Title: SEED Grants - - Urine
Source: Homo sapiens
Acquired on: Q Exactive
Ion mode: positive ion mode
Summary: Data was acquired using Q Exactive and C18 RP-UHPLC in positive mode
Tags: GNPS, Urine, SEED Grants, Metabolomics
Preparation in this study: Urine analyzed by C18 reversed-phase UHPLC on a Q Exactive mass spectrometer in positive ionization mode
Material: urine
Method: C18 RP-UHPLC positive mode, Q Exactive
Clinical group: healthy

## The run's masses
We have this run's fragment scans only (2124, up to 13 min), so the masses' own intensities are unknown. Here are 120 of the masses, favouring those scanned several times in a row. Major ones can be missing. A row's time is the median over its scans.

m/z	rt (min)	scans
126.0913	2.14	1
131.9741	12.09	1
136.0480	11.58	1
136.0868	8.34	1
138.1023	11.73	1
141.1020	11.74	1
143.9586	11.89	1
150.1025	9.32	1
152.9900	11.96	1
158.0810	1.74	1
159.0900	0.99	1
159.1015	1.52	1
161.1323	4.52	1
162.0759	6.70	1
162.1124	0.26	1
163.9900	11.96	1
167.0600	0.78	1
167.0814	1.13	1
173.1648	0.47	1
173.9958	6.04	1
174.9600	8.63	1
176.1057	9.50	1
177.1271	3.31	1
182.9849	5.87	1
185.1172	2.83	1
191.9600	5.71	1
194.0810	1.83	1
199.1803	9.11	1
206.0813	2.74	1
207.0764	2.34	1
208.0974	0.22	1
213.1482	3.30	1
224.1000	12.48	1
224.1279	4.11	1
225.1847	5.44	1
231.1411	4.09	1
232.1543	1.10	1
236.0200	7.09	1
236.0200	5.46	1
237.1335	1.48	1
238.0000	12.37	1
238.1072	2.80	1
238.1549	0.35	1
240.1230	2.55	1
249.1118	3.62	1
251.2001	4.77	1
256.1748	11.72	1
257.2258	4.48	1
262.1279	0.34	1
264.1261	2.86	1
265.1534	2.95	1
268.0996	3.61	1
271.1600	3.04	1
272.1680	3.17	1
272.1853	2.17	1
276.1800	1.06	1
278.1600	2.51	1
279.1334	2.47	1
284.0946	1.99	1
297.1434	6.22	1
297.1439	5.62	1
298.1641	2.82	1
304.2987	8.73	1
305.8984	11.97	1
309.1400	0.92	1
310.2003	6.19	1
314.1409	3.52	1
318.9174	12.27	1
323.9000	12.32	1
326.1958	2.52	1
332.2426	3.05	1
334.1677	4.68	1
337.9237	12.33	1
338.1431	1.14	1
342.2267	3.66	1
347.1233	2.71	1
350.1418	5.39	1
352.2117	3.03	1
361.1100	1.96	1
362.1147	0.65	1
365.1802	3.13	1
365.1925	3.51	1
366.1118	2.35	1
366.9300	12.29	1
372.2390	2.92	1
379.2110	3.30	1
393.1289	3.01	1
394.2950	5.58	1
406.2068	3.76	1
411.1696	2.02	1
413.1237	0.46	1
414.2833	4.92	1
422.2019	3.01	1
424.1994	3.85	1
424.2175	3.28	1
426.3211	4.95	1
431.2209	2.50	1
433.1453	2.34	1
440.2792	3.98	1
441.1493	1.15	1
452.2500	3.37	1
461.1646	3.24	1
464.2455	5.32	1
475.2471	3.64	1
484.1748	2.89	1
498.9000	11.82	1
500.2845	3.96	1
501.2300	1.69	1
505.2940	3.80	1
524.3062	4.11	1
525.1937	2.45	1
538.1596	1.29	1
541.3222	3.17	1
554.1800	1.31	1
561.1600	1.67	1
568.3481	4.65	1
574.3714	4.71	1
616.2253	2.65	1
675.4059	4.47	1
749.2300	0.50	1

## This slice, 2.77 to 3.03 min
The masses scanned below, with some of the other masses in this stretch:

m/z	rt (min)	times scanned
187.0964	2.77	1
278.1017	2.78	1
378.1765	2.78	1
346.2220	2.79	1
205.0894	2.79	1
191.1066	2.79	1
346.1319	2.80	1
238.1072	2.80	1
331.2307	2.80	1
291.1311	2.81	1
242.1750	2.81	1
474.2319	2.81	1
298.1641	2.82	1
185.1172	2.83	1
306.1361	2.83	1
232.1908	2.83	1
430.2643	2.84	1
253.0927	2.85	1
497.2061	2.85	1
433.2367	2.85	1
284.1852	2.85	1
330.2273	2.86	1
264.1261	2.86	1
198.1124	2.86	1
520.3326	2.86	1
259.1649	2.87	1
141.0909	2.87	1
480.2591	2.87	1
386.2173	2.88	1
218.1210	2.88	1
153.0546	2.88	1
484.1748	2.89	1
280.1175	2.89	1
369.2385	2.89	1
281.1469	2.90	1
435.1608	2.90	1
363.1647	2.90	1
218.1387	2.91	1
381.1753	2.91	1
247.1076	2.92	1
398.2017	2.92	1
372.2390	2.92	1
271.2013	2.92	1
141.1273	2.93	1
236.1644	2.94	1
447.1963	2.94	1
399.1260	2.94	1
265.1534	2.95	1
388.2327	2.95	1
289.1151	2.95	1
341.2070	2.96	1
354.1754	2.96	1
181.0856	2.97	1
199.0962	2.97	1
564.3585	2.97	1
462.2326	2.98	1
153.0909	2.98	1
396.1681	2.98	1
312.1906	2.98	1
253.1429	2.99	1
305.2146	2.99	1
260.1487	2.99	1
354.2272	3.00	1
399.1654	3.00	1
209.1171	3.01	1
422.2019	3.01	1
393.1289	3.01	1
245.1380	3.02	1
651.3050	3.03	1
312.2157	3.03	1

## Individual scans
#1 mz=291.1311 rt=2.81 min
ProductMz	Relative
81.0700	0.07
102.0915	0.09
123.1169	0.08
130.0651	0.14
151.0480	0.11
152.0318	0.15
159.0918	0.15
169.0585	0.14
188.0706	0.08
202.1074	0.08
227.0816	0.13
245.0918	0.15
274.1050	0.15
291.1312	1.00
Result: C13H20N2NaO4+; most likely C13H20N2O4 as [M+Na]+. No structure assigned. Likely class: Carboxylic acids and derivatives.
Annotated peaks: 291.1312: C13H20N2NaO4+ precursor; 274.1050: C13H17NNaO4+; 202.1074: C9H16NO4+; 188.0706: C11H10NO2+; 169.0585: C5H10N2NaO3+; 159.0918: C10H11N2+; 152.0318: C5H7NNaO3+; 151.0480: C5H8N2NaO2+; 130.0651: C9H8N+; 123.1169: C9H15+; 102.0915: C5H12NO+; 81.0700: C6H9+

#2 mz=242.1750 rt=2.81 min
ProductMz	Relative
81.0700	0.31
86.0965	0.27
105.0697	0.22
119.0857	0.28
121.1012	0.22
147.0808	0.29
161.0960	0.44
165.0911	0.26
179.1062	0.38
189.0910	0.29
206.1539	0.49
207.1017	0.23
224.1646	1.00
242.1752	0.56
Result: Ion formula C13H24NO3+; adduct and structure open.
Annotated peaks: 242.1752: C13H24NO3+ precursor; 224.1646: C13H22NO2+; 206.1539: C13H20NO+; 179.1062: C11H15O2+; 165.0911: C10H13O2+; 161.0960: C11H13O+; 147.0808: C10H11O+; 121.1012: C9H13+; 119.0857: C9H11+; 105.0697: C8H9+; 86.0965: C5H12N+; 81.0700: C6H9+

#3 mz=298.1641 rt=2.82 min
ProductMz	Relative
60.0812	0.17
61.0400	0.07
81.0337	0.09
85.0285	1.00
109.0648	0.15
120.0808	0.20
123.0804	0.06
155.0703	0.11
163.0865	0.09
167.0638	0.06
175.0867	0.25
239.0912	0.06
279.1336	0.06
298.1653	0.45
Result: Ion formula C15H24NO5+; adduct and structure open. This ion alone may not settle the call.
Annotated peaks: 298.1653: C15H24NO5+ precursor; 239.0912: C12H15O5+; 155.0703: C8H11O3+; 123.0804: C8H11O+; 120.0808: C8H10N+; 109.0648: C7H9O+; 85.0285: C4H5O2+; 81.0337: C5H5O+; 60.0812: C3H10N+

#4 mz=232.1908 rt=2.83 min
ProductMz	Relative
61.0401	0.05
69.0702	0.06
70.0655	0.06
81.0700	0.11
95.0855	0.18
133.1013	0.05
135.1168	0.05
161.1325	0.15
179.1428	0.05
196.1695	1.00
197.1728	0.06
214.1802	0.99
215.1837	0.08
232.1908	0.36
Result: C12H26NO3+; most likely C12H25NO3 as [M+H]+. No structure assigned.
Annotated peaks: 232.1908: C12H26NO3+ precursor; 214.1802: C12H24NO2+; 196.1695: C12H22NO+; 179.1428: C12H19O+; 161.1325: C12H17+; 135.1168: C10H15+; 133.1013: C10H13+; 95.0855: C7H11+; 81.0700: C6H9+; 70.0655: C4H8N+; 69.0702: C5H9+

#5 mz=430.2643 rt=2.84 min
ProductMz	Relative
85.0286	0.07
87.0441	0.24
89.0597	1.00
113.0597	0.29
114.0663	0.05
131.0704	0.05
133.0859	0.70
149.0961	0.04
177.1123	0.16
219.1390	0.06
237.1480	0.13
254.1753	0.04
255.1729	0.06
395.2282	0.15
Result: C18H40NO10+; most likely C18H36O10 as [M+NH4]+. No structure assigned.
Annotated peaks: 395.2282: C18H35O9+; 219.1390: C14H19O2+; 177.1123: C8H17O4+; 149.0961: C10H13O+; 133.0859: C6H13O3+; 131.0704: C6H11O3+; 113.0597: C6H9O2+; 89.0597: C4H9O2+; 87.0441: C4H7O2+; 85.0286: C4H5O2+
Structure candidates for C18H36O10 [M+NH4]+, most likely first: O=C(O)CCCOCCOCCOCCOCCOCCOCCOCCO (in silico) (0.08); COC(=O)CCOCCOCCOCCOCCOCCOCCOCCO (0.08); O=CCOCCOCCOCCOCCOCCOCCOCCOCCO (in silico) (0.04); something else (0.80)

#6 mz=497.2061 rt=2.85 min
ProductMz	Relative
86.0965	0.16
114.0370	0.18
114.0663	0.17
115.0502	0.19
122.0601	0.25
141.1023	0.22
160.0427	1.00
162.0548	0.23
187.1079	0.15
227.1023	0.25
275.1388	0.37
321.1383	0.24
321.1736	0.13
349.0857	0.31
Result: Best ion formula, uncertain: C22H33N4O7S+.
Annotated peaks: 349.0857: C16H17N2O5S+; 275.1388: C15H19N2O3+; 227.1023: C10H15N2O4+; 187.1079: C8H15N2O3+; 162.0548: C9H8NO2+; 160.0427: C6H10NO2S+; 141.1023: C7H13N2O+; 122.0601: C7H8NO+; 115.0502: C4H7N2O2+; 114.0663: C4H8N3O+; 114.0370: C5H8NS+; 86.0965: C5H12N+
Structure candidates for C22H32N4O7S [M+H]+, most likely first: CC(C)CC(NC(=O)C(NC(=O)C(N)c1ccc(O)cc1)C1NC(C(=O)O)C(C)(C)S1)C(=O)O (in silico) (0.11); something else (0.89)

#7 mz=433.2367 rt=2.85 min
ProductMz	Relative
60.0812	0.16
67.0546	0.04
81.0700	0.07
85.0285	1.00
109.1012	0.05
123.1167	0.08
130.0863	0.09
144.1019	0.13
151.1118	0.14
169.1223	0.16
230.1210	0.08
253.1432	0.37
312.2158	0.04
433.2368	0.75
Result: C20H37N2O6S+; most likely C20H36N2O6S as [M+H]+. No structure assigned.
Annotated peaks: 433.2368: C20H37N2O6S+ precursor; 253.1432: C14H21O4+; 230.1210: C11H20NO2S+; 169.1223: C10H17O2+; 151.1118: C10H15O+; 144.1019: C7H14NO2+; 130.0863: C6H12NO2+; 123.1167: C9H15+; 109.1012: C8H13+; 85.0285: C4H5O2+; 81.0700: C6H9+; 60.0812: C3H10N+
Structure candidates for C20H36N2O6S [M+H]+, most likely first: CCCCCC=CC(CC(=O)OC(CC(=O)[O-])C[N+](C)(C)C)SCC(N)C(=O)O (in silico) (0.14); CCCCCC=CC(CC(=O)OC(CCC(=O)[O-])[N+](C)(C)C)SCC(N)C(=O)O (in silico) (0.03); something else (0.83)

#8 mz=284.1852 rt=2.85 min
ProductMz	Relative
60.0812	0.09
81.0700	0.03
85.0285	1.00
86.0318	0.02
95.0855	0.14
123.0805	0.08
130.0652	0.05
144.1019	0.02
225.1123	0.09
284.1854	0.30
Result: [M+H]+ of CAR 8:2, C15H25NO4 (rule-based lipid annotation).
Annotated peaks: 284.1854: C15H26NO4+ precursor; 225.1123: C12H17O4+; 130.0652: C9H8N+; 123.0805: C8H11O+; 95.0855: C7H11+; 85.0285: C4H5O2+; 60.0812: C3H10N+

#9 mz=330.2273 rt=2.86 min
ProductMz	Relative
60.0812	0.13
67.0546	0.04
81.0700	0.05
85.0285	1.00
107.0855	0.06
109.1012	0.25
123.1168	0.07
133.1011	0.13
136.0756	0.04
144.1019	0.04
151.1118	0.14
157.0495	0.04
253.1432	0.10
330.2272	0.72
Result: Fragments are those of a acylcarnitine. Mass fits CAR 10:1;O, C17H31NO5, as [M+H]+. The places of the oxygens and of any double bond are not determined.
Annotated peaks: 330.2272: C17H32NO5+ precursor; 253.1432: C14H21O4+; 157.0495: C7H9O4+; 151.1118: C10H15O+; 144.1019: C7H14NO2+; 136.0756: C8H10NO+; 133.1011: C10H13+; 123.1168: C9H15+; 109.1012: C8H13+; 107.0855: C8H11+; 85.0285: C4H5O2+; 81.0700: C6H9+; 60.0812: C3H10N+

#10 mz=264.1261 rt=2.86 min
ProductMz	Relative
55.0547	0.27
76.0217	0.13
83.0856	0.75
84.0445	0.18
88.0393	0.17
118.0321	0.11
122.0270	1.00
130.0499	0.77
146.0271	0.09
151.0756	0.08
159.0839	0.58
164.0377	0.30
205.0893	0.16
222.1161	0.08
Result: C11H22NO4S+; most likely C11H21NO4S as [M+H]+. No structure assigned. Likely class: Carboxylic acids and derivatives.
Annotated peaks: 222.1161: C9H20NO3S+; 205.0893: C9H17O3S+; 164.0377: C5H10NO3S+; 159.0839: C8H15OS+; 151.0756: C9H11O2+; 146.0271: C5H8NO2S+; 130.0499: C5H8NO3+; 122.0270: C3H8NO2S+; 118.0321: C4H8NOS+; 88.0393: C3H6NO2+; 84.0445: C4H6NO+; 83.0856: C6H11+; 76.0217: C2H6NS+; 55.0547: C4H7+

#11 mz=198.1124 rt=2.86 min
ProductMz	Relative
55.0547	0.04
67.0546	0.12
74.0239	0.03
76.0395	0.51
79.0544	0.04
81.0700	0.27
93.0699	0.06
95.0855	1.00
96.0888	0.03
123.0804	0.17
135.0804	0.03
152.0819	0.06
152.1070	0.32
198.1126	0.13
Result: Ion formula C10H16NO3+; adduct and structure open. Likely class: Carboxylic acids and derivatives.
Annotated peaks: 198.1126: C10H16NO3+ precursor; 152.1070: C9H14NO+; 123.0804: C8H11O+; 95.0855: C7H11+; 93.0699: C7H9+; 81.0700: C6H9+; 76.0395: C2H6NO2+; 67.0546: C5H7+

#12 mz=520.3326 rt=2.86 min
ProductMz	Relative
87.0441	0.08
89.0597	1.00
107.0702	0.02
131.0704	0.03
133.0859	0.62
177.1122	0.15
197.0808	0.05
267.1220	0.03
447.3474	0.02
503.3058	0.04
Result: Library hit: undecaethylene glycol; C22H46O12; [M+NH4]+; O(CCOCCOCCOCCOCCO)CCOCCOCCOCCOCCOCCO. Belongs to Organooxygen compounds.
Annotated peaks: 503.3058: C22H47O12+; 177.1122: C8H17O4+; 133.0859: C6H13O3+; 131.0704: C6H11O3+; 89.0597: C4H9O2+; 87.0441: C4H7O2+

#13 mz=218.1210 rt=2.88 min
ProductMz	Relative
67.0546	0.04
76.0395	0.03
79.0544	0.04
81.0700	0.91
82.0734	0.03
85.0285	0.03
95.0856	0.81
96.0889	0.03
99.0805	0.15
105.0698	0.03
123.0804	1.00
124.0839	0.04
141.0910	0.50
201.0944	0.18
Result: Best ion formula, uncertain: C10H20NO2S+.
Annotated peaks: 201.0944: C10H17O2S+; 141.0910: C8H13O2+; 123.0804: C8H11O+; 99.0805: C6H11O+; 95.0856: C7H11+; 81.0700: C6H9+; 79.0544: C6H7+

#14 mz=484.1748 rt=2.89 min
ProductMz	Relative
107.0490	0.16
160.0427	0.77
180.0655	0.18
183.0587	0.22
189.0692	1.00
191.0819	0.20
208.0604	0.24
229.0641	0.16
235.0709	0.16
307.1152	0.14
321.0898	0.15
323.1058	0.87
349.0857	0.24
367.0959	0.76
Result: Candidate ion formulas, none certain: C21H30N3O8S+ 0.68. Top candidate: [M+H]+ of C21H29N3O8S. If C21H30N3O8S+: peaks explained: 367.0959 C16H19N2O6S+, 349.0857 C16H17N2O5S+, 323.1058 C15H19N2O4S+, 321.0898 C15H17N2O4S+, 235.0709 C11H11N2O4+, 208.0604 C10H10NO4+, 191.0819 C10H11N2O2+, 183.0587 C8H11N2OS+, 180.0655 C9H10NO3+, 160.0427 C6H10NO2S+, 107.0490 C7H7O+. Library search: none.

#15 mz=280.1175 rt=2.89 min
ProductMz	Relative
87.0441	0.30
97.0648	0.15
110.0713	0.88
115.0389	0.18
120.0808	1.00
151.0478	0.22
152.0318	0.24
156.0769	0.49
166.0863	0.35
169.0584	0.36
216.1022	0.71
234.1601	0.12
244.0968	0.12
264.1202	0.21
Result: [M+H]+ of C14H17NO5; best candidate, uncertain: 5-[[(1S)-1-carboxy-2-phenylethyl]amino]-5-oxopentanoic acid, O=C(O)CCCC(=O)NC(Cc1ccccc1)C(=O)O. Likely class: Carboxylic acids and derivatives.
Annotated peaks: 244.0968: C14H14NO3+; 216.1022: C13H14NO2+; 166.0863: C9H12NO2+; 120.0808: C8H10N+; 115.0389: C5H7O3+; 97.0648: C6H9O+; 87.0441: C4H7O2+
Structure candidates for C14H17NO5 [M+H]+, most likely first: 5-[[(1S)-1-carboxy-2-phenylethyl]amino]-5-oxopentanoic acid, O=C(O)CCCC(=O)NC(Cc1ccccc1)C(=O)O (0.58); something else (0.42)

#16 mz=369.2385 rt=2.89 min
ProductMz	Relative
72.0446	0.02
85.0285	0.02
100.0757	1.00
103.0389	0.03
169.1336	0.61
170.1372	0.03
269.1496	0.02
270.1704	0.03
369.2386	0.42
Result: Best ion formula, uncertain: C19H33N2O5+.
Annotated peaks: 369.2386: C19H33N2O5+ precursor; 169.1336: C9H17N2O+; 100.0757: C5H10NO+

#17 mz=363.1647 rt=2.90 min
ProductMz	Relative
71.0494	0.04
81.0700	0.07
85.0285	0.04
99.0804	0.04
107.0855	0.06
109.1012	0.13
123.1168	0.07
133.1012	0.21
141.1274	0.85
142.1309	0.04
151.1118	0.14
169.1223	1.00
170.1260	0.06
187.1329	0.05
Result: C16H27O9+; most likely C16H26O9 as [M+H]+. No structure assigned.
Annotated peaks: 187.1329: C10H19O3+; 169.1223: C10H17O2+; 151.1118: C10H15O+; 141.1274: C9H17O+; 133.1012: C10H13+; 123.1168: C9H15+; 109.1012: C8H13+; 107.0855: C8H11+; 81.0700: C6H9+; 71.0494: C4H7O+

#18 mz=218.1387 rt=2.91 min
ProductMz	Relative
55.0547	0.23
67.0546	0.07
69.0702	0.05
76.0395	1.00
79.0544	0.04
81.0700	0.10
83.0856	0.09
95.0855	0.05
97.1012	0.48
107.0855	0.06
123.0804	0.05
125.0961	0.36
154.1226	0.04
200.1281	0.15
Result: Ion formula C10H20NO4+; adduct and structure open. Likely class: Carboxylic acids and derivatives.
Annotated peaks: 200.1281: C10H18NO3+; 125.0961: C8H13O+; 123.0804: C8H11O+; 107.0855: C8H11+; 97.1012: C7H13+; 95.0855: C7H11+; 83.0856: C6H11+; 81.0700: C6H9+; 79.0544: C6H7+; 76.0395: C2H6NO2+; 69.0702: C5H9+; 67.0546: C5H7+; 55.0547: C4H7+

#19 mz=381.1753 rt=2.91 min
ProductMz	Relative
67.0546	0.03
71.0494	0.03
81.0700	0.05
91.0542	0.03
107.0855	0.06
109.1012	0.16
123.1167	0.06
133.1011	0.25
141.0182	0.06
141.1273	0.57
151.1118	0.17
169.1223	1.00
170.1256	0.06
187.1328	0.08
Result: C16H29O10+; most likely C16H28O10 as [M+H]+. No structure assigned.
Annotated peaks: 187.1328: C10H19O3+; 169.1223: C10H17O2+; 151.1118: C10H15O+; 141.1273: C9H17O+; 141.0182: C6H5O4+; 133.1011: C10H13+; 123.1167: C9H15+; 109.1012: C8H13+; 107.0855: C8H11+; 81.0700: C6H9+

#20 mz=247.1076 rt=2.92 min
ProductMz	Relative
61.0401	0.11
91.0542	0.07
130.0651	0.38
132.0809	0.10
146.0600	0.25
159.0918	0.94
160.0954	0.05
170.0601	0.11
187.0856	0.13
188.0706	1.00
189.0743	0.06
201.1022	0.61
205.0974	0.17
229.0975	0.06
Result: [M+H]+ of N-Acetyltryptophan (C13H14N2O3); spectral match. CC(=O)NC(Cc1c[nH]c2ccccc12)C(=O)O. (Carboxylic acids and derivatives).
Annotated peaks: 229.0975: C13H13N2O2+; 205.0974: C11H13N2O2+; 201.1022: C12H13N2O+; 188.0706: C11H10NO2+; 187.0856: C11H11N2O+; 170.0601: C11H8NO+; 159.0918: C10H11N2+ tryptophan immonium; 146.0600: C9H8NO+; 132.0809: C9H10N+; 130.0651: C9H8N+ indolylmethyl (quinolinium)

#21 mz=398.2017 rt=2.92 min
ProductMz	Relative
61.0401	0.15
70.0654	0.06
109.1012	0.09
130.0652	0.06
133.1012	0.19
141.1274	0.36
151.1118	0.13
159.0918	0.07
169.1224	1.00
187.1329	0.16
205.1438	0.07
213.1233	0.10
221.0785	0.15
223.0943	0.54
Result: Elutes with scan 19, and together they fit one molecule, C16H28O10, as [M+H]+ there and [M+NH4]+ here. That would make the ion C16H32NO10+.
Annotated peaks: 205.1438: C10H21O4+; 187.1329: C10H19O3+; 169.1224: C10H17O2+; 151.1118: C10H15O+; 141.1274: C9H17O+; 133.1012: C10H13+; 109.1012: C8H13+

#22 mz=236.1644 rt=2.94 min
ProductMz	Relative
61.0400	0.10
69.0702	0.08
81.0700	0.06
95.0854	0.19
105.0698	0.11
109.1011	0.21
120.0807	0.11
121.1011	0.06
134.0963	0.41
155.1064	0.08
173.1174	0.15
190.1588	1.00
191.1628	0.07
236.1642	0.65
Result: Tentatively 2-(pentylamino)-3-phenylpropanoic acid, CCCCCNC(Cc1ccccc1)C(=O)O or a related isomer (C14H21NO2, [M+H]+). Likely class: Carboxylic acids and derivatives.
Annotated peaks: 236.1642: C14H22NO2+ precursor; 190.1588: C13H20N+; 155.1064: C9H15O2+; 134.0963: C9H12N+; 121.1011: C9H13+; 120.0807: C8H10N+; 109.1011: C8H13+; 105.0698: C8H9+; 95.0854: C7H11+; 81.0700: C6H9+; 69.0702: C5H9+
Structure candidates for C14H21NO2 [M+H]+, most likely first: 2-(pentylamino)-3-phenylpropanoic acid, CCCCCNC(Cc1ccccc1)C(=O)O (0.35); 2-(3-methylbutylamino)-3-phenylpropanoic acid, CC(C)CCNC(Cc1ccccc1)C(=O)O (0.17); something else (0.48)

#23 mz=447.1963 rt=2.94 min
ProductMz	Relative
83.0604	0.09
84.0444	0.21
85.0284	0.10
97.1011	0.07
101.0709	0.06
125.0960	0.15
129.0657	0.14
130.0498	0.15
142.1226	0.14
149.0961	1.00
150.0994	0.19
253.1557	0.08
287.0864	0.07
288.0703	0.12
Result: Best ion formula, uncertain: C19H31N2O10+.
Annotated peaks: 288.0703: C11H14NO8+; 287.0864: C11H15N2O7+; 253.1557: C13H21N2O3+; 149.0961: C10H13O+; 142.1226: C8H16NO+; 130.0498: C5H8NO3+; 129.0657: C5H9N2O2+; 125.0960: C8H13O+; 101.0709: C4H9N2O+; 97.1011: C7H13+; 85.0284: C4H5O2+; 84.0444: C4H6NO+; 83.0604: C4H7N2+

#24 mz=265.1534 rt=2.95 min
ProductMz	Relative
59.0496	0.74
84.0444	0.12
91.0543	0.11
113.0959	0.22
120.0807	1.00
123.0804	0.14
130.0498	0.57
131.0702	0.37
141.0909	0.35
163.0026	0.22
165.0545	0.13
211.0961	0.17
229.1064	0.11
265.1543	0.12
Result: By mass alone: 130.0498 C5H8NO3+, 123.0804 C8H11O+, 120.0807 C8H10N+, 91.0543 C7H7+, 84.0444 C4H6NO+, 59.0496 C3H7O+. Candidate ion formulas, none certain: C14H21N2O3+ 0.08. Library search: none.

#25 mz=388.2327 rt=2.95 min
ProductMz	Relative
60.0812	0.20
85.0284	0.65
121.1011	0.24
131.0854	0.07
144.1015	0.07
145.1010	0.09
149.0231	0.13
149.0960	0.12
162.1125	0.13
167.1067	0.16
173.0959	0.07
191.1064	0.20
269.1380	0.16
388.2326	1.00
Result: C19H34NO7+; most likely C19H33NO7 as [M+H]+. No structure assigned. Likely class: Fatty Acyls.
Annotated peaks: 388.2326: C19H34NO7+ precursor; 269.1380: C14H21O5+; 191.1064: C12H15O2+; 173.0959: C12H13O+; 167.1067: C10H15O2+; 162.1125: C7H16NO3+; 149.0960: C10H13O+; 149.0231: C8H5O3+; 145.1010: C11H13+; 144.1015: C7H14NO2+; 131.0854: C10H11+; 121.1011: C9H13+; 85.0284: C4H5O2+; 60.0812: C3H10N+

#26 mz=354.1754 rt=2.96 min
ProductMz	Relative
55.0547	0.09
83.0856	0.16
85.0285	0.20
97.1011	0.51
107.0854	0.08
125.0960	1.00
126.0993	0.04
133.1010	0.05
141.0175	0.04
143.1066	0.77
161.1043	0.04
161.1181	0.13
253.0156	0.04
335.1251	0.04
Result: C14H28NO9+; most likely C14H24O9 as [M+NH4]+. No structure assigned.
Annotated peaks: 161.1181: C8H17O3+; 143.1066: C8H15O2+; 141.0175: C6H5O4+; 133.1010: C10H13+; 125.0960: C8H13O+; 107.0854: C8H11+; 97.1011: C7H13+; 85.0285: C4H5O2+; 83.0856: C6H11+; 55.0547: C4H7+

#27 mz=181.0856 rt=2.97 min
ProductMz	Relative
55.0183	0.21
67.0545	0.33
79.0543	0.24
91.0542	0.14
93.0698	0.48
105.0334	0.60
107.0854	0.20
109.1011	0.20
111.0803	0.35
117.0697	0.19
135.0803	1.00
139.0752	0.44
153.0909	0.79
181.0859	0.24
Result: Ion formula C10H13O3+; adduct and structure open.
Annotated peaks: 181.0859: C10H13O3+ precursor; 153.0909: C9H13O2+; 139.0752: C8H11O2+; 135.0803: C9H11O+; 117.0697: C9H9+; 111.0803: C7H11O+; 109.1011: C8H13+; 107.0854: C8H11+; 105.0334: C7H5O+; 93.0698: C7H9+; 91.0542: C7H7+; 79.0543: C6H7+; 67.0545: C5H7+; 55.0183: C3H3O+

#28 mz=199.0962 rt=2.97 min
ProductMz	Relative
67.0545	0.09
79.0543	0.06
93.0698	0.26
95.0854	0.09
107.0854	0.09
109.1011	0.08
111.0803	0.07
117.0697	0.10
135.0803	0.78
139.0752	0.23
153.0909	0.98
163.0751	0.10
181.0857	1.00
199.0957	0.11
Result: C10H15O4+; most likely C10H14O4 as [M+H]+. No structure assigned.
Annotated peaks: 199.0957: C10H15O4+ precursor; 181.0857: C10H13O3+; 163.0751: C10H11O2+; 153.0909: C9H13O2+; 139.0752: C8H11O2+; 135.0803: C9H11O+; 117.0697: C9H9+; 111.0803: C7H11O+; 109.1011: C8H13+; 107.0854: C8H11+; 95.0854: C7H11+; 93.0698: C7H9+; 79.0543: C6H7+; 67.0545: C5H7+

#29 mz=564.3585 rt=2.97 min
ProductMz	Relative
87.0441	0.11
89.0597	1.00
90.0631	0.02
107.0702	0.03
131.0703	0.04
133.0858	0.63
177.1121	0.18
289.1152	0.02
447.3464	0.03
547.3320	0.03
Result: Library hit: dodecaethylene glycol; C24H50O13; [M+NH4]+; OCCOCCOCCOCCOCCOCCOCCOCCOCCOCCOCCOCCO. Compound class: Organic oxygen compounds / Organooxygen compounds.
Annotated peaks: 547.3320: C24H51O13+; 177.1121: C8H17O4+; 133.0858: C6H13O3+; 131.0703: C6H11O3+; 89.0597: C4H9O2+; 87.0441: C4H7O2+

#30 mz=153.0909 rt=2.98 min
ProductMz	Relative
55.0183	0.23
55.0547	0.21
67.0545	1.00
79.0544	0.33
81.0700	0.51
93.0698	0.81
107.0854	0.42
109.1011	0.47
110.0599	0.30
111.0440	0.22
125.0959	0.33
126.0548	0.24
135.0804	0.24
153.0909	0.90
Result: Ion formula C9H13O2+; adduct and structure open.
Annotated peaks: 153.0909: C9H13O2+ precursor; 135.0804: C9H11O+; 125.0959: C8H13O+; 111.0440: C6H7O2+; 109.1011: C8H13+; 107.0854: C8H11+; 93.0698: C7H9+; 81.0700: C6H9+; 79.0544: C6H7+; 67.0545: C5H7+; 55.0547: C4H7+; 55.0183: C3H3O+

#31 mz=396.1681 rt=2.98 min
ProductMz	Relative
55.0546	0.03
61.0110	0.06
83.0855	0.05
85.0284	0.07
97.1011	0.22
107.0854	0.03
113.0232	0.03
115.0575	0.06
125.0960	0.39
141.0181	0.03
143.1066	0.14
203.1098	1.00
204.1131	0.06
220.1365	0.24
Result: Best ion formula, uncertain: C16H30NO8S+.
Annotated peaks: 220.1365: C10H22NO2S+; 203.1098: C10H19O2S+; 143.1066: C8H15O2+; 125.0960: C8H13O+; 115.0575: C6H11S+; 97.1011: C7H13+; 85.0284: C4H5O2+; 83.0855: C6H11+; 61.0110: C2H5S+

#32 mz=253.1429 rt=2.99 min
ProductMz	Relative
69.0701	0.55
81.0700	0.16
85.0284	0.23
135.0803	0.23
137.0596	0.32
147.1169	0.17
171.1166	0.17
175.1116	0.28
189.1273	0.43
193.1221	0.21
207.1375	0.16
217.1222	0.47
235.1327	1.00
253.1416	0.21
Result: C14H21O4+; most likely C14H20O4 as [M+H]+. No structure assigned.
Annotated peaks: 253.1416: C14H21O4+ precursor; 235.1327: C14H19O3+; 217.1222: C14H17O2+; 207.1375: C13H19O2+; 193.1221: C12H17O2+; 189.1273: C13H17O+; 175.1116: C12H15O+; 171.1166: C13H15+; 147.1169: C11H15+; 137.0596: C8H9O2+; 135.0803: C9H11O+; 85.0284: C4H5O2+; 81.0700: C6H9+; 69.0701: C5H9+
Structure candidates for C14H20O4 [M+H]+, most likely first: 4-hydroxy-3,5-dimethyl-5-[(E)-3-oxooct-6-enyl]furan-2-one, CC=CCCC(=O)CCC1(C)OC(=O)C(C)=C1O (0.16); C=CCC1C(=O)C=C2OC(C(C)C)CC2(O)C1O (in silico) (0.04); CC(C)=CCC=C1CCC(C(=O)O)C(C(=O)O)C1 (0.04); something else (0.76)

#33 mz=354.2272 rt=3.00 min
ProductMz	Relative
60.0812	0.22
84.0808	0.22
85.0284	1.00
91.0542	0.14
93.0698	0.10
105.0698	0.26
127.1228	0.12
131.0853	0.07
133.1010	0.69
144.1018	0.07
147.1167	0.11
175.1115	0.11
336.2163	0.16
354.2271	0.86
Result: Fragments are those of a acylcarnitine. Mass fits CAR 12:3;O, C19H31NO5, as [M+H]+.
Annotated peaks: 354.2271: C19H32NO5+ precursor; 336.2163: C19H30NO4+; 175.1115: C12H15O+; 147.1167: C11H15+; 144.1018: C7H14NO2+; 133.1010: C10H13+; 131.0853: C10H11+; 105.0698: C8H9+; 93.0698: C7H9+; 91.0542: C7H7+; 85.0284: C4H5O2+; 84.0808: C5H10N+; 60.0812: C3H10N+

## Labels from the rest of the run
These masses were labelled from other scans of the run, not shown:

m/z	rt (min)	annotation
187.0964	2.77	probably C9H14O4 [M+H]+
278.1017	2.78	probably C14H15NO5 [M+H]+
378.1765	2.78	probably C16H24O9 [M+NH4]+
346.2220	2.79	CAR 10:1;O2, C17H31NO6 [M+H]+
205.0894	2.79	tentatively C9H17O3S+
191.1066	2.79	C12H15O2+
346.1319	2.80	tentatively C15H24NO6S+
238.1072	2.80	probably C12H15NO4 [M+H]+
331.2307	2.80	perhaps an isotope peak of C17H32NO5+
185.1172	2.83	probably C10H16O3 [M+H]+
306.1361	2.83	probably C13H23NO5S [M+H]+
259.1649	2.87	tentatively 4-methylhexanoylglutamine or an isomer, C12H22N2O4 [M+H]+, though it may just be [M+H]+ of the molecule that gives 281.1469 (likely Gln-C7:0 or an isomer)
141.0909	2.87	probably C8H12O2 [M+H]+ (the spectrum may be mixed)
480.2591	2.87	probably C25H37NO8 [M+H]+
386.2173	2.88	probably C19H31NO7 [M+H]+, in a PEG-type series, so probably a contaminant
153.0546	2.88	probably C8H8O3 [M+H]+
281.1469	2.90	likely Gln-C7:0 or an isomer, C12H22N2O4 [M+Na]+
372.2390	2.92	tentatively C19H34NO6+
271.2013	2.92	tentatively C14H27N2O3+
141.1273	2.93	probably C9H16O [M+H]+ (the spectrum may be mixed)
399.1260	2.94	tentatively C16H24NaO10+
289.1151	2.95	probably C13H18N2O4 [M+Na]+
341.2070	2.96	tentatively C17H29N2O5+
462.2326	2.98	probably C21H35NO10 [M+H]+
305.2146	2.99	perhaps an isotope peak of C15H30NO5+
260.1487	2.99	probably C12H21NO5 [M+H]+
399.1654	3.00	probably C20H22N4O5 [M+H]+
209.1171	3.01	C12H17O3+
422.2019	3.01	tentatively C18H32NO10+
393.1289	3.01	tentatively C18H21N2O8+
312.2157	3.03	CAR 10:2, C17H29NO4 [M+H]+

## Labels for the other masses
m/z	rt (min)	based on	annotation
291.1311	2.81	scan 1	probably C13H20N2O4 [M+Na]+
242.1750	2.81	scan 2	C13H24NO3+
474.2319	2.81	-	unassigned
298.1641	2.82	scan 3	probably C15H24NO5+, in a PEG-type series, so probably a contaminant
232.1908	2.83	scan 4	probably C12H25NO3 [M+H]+
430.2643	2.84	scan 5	probably C18H36O10 [M+NH4]+
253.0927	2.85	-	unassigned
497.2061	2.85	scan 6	tentatively C22H33N4O7S+
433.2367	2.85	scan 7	probably C20H36N2O6S [M+H]+
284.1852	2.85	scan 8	CAR 8:2, C15H25NO4 [M+H]+
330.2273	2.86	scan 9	CAR 10:1;O, C17H31NO5 [M+H]+
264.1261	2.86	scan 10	probably C11H21NO4S [M+H]+
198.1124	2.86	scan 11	C10H16NO3+
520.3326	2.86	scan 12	putatively undecaethylene glycol, C22H46O12 [M+NH4]+, usually a lab contaminant
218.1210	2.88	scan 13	tentatively C10H20NO2S+
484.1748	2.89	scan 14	unassigned
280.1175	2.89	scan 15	tentatively 5-[[(1S)-1-carboxy-2-phenylethyl]amino]-5-oxopentanoic acid, C14H17NO5 [M+H]+
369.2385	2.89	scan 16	tentatively C19H33N2O5+
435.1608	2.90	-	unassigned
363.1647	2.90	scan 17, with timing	probably [M+H-H2O]+ of the molecule that gives 381.1753 (C16H28O10)
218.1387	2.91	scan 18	C10H20NO4+
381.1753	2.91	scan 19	probably C16H28O10 [M+H]+
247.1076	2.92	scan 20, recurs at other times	putatively N-Acetyltryptophan, C13H14N2O3 [M+H]+ (perhaps background, or a peak's tail)
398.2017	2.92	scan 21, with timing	probably [M+NH4]+ of the molecule that gives 381.1753 (C16H28O10)
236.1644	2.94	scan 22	tentatively 2-(pentylamino)-3-phenylpropanoic acid or an isomer, C14H21NO2 [M+H]+
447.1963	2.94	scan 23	tentatively C19H31N2O10+
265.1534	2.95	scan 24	unassigned
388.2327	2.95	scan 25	probably C19H33NO7 [M+H]+
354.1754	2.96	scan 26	probably C14H24O9 [M+NH4]+
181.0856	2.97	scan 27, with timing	probably [M+H-H2O]+ of the molecule that gives 199.0962 (C10H14O4)
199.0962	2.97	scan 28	probably C10H14O4 [M+H]+
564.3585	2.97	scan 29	putatively dodecaethylene glycol, C24H50O13 [M+NH4]+, usually a lab contaminant
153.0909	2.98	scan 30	C9H13O2+
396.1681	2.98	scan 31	tentatively C16H30NO8S+
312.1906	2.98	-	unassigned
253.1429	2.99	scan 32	probably C14H20O4 [M+H]+
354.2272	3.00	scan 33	CAR 12:3;O, C19H31NO5 [M+H]+
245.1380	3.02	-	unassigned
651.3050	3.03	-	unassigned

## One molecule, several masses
- At 2.91 min, 3 masses probably come from one molecule, C16H28O10: 381.1753 [M+H]+, 398.2017 [M+NH4]+ and 363.1647 [M+H-H2O]+.
- At 2.97 min, 2 masses probably come from one molecule, C10H14O4: 199.0962 [M+H]+ and 181.0856 [M+H-H2O]+.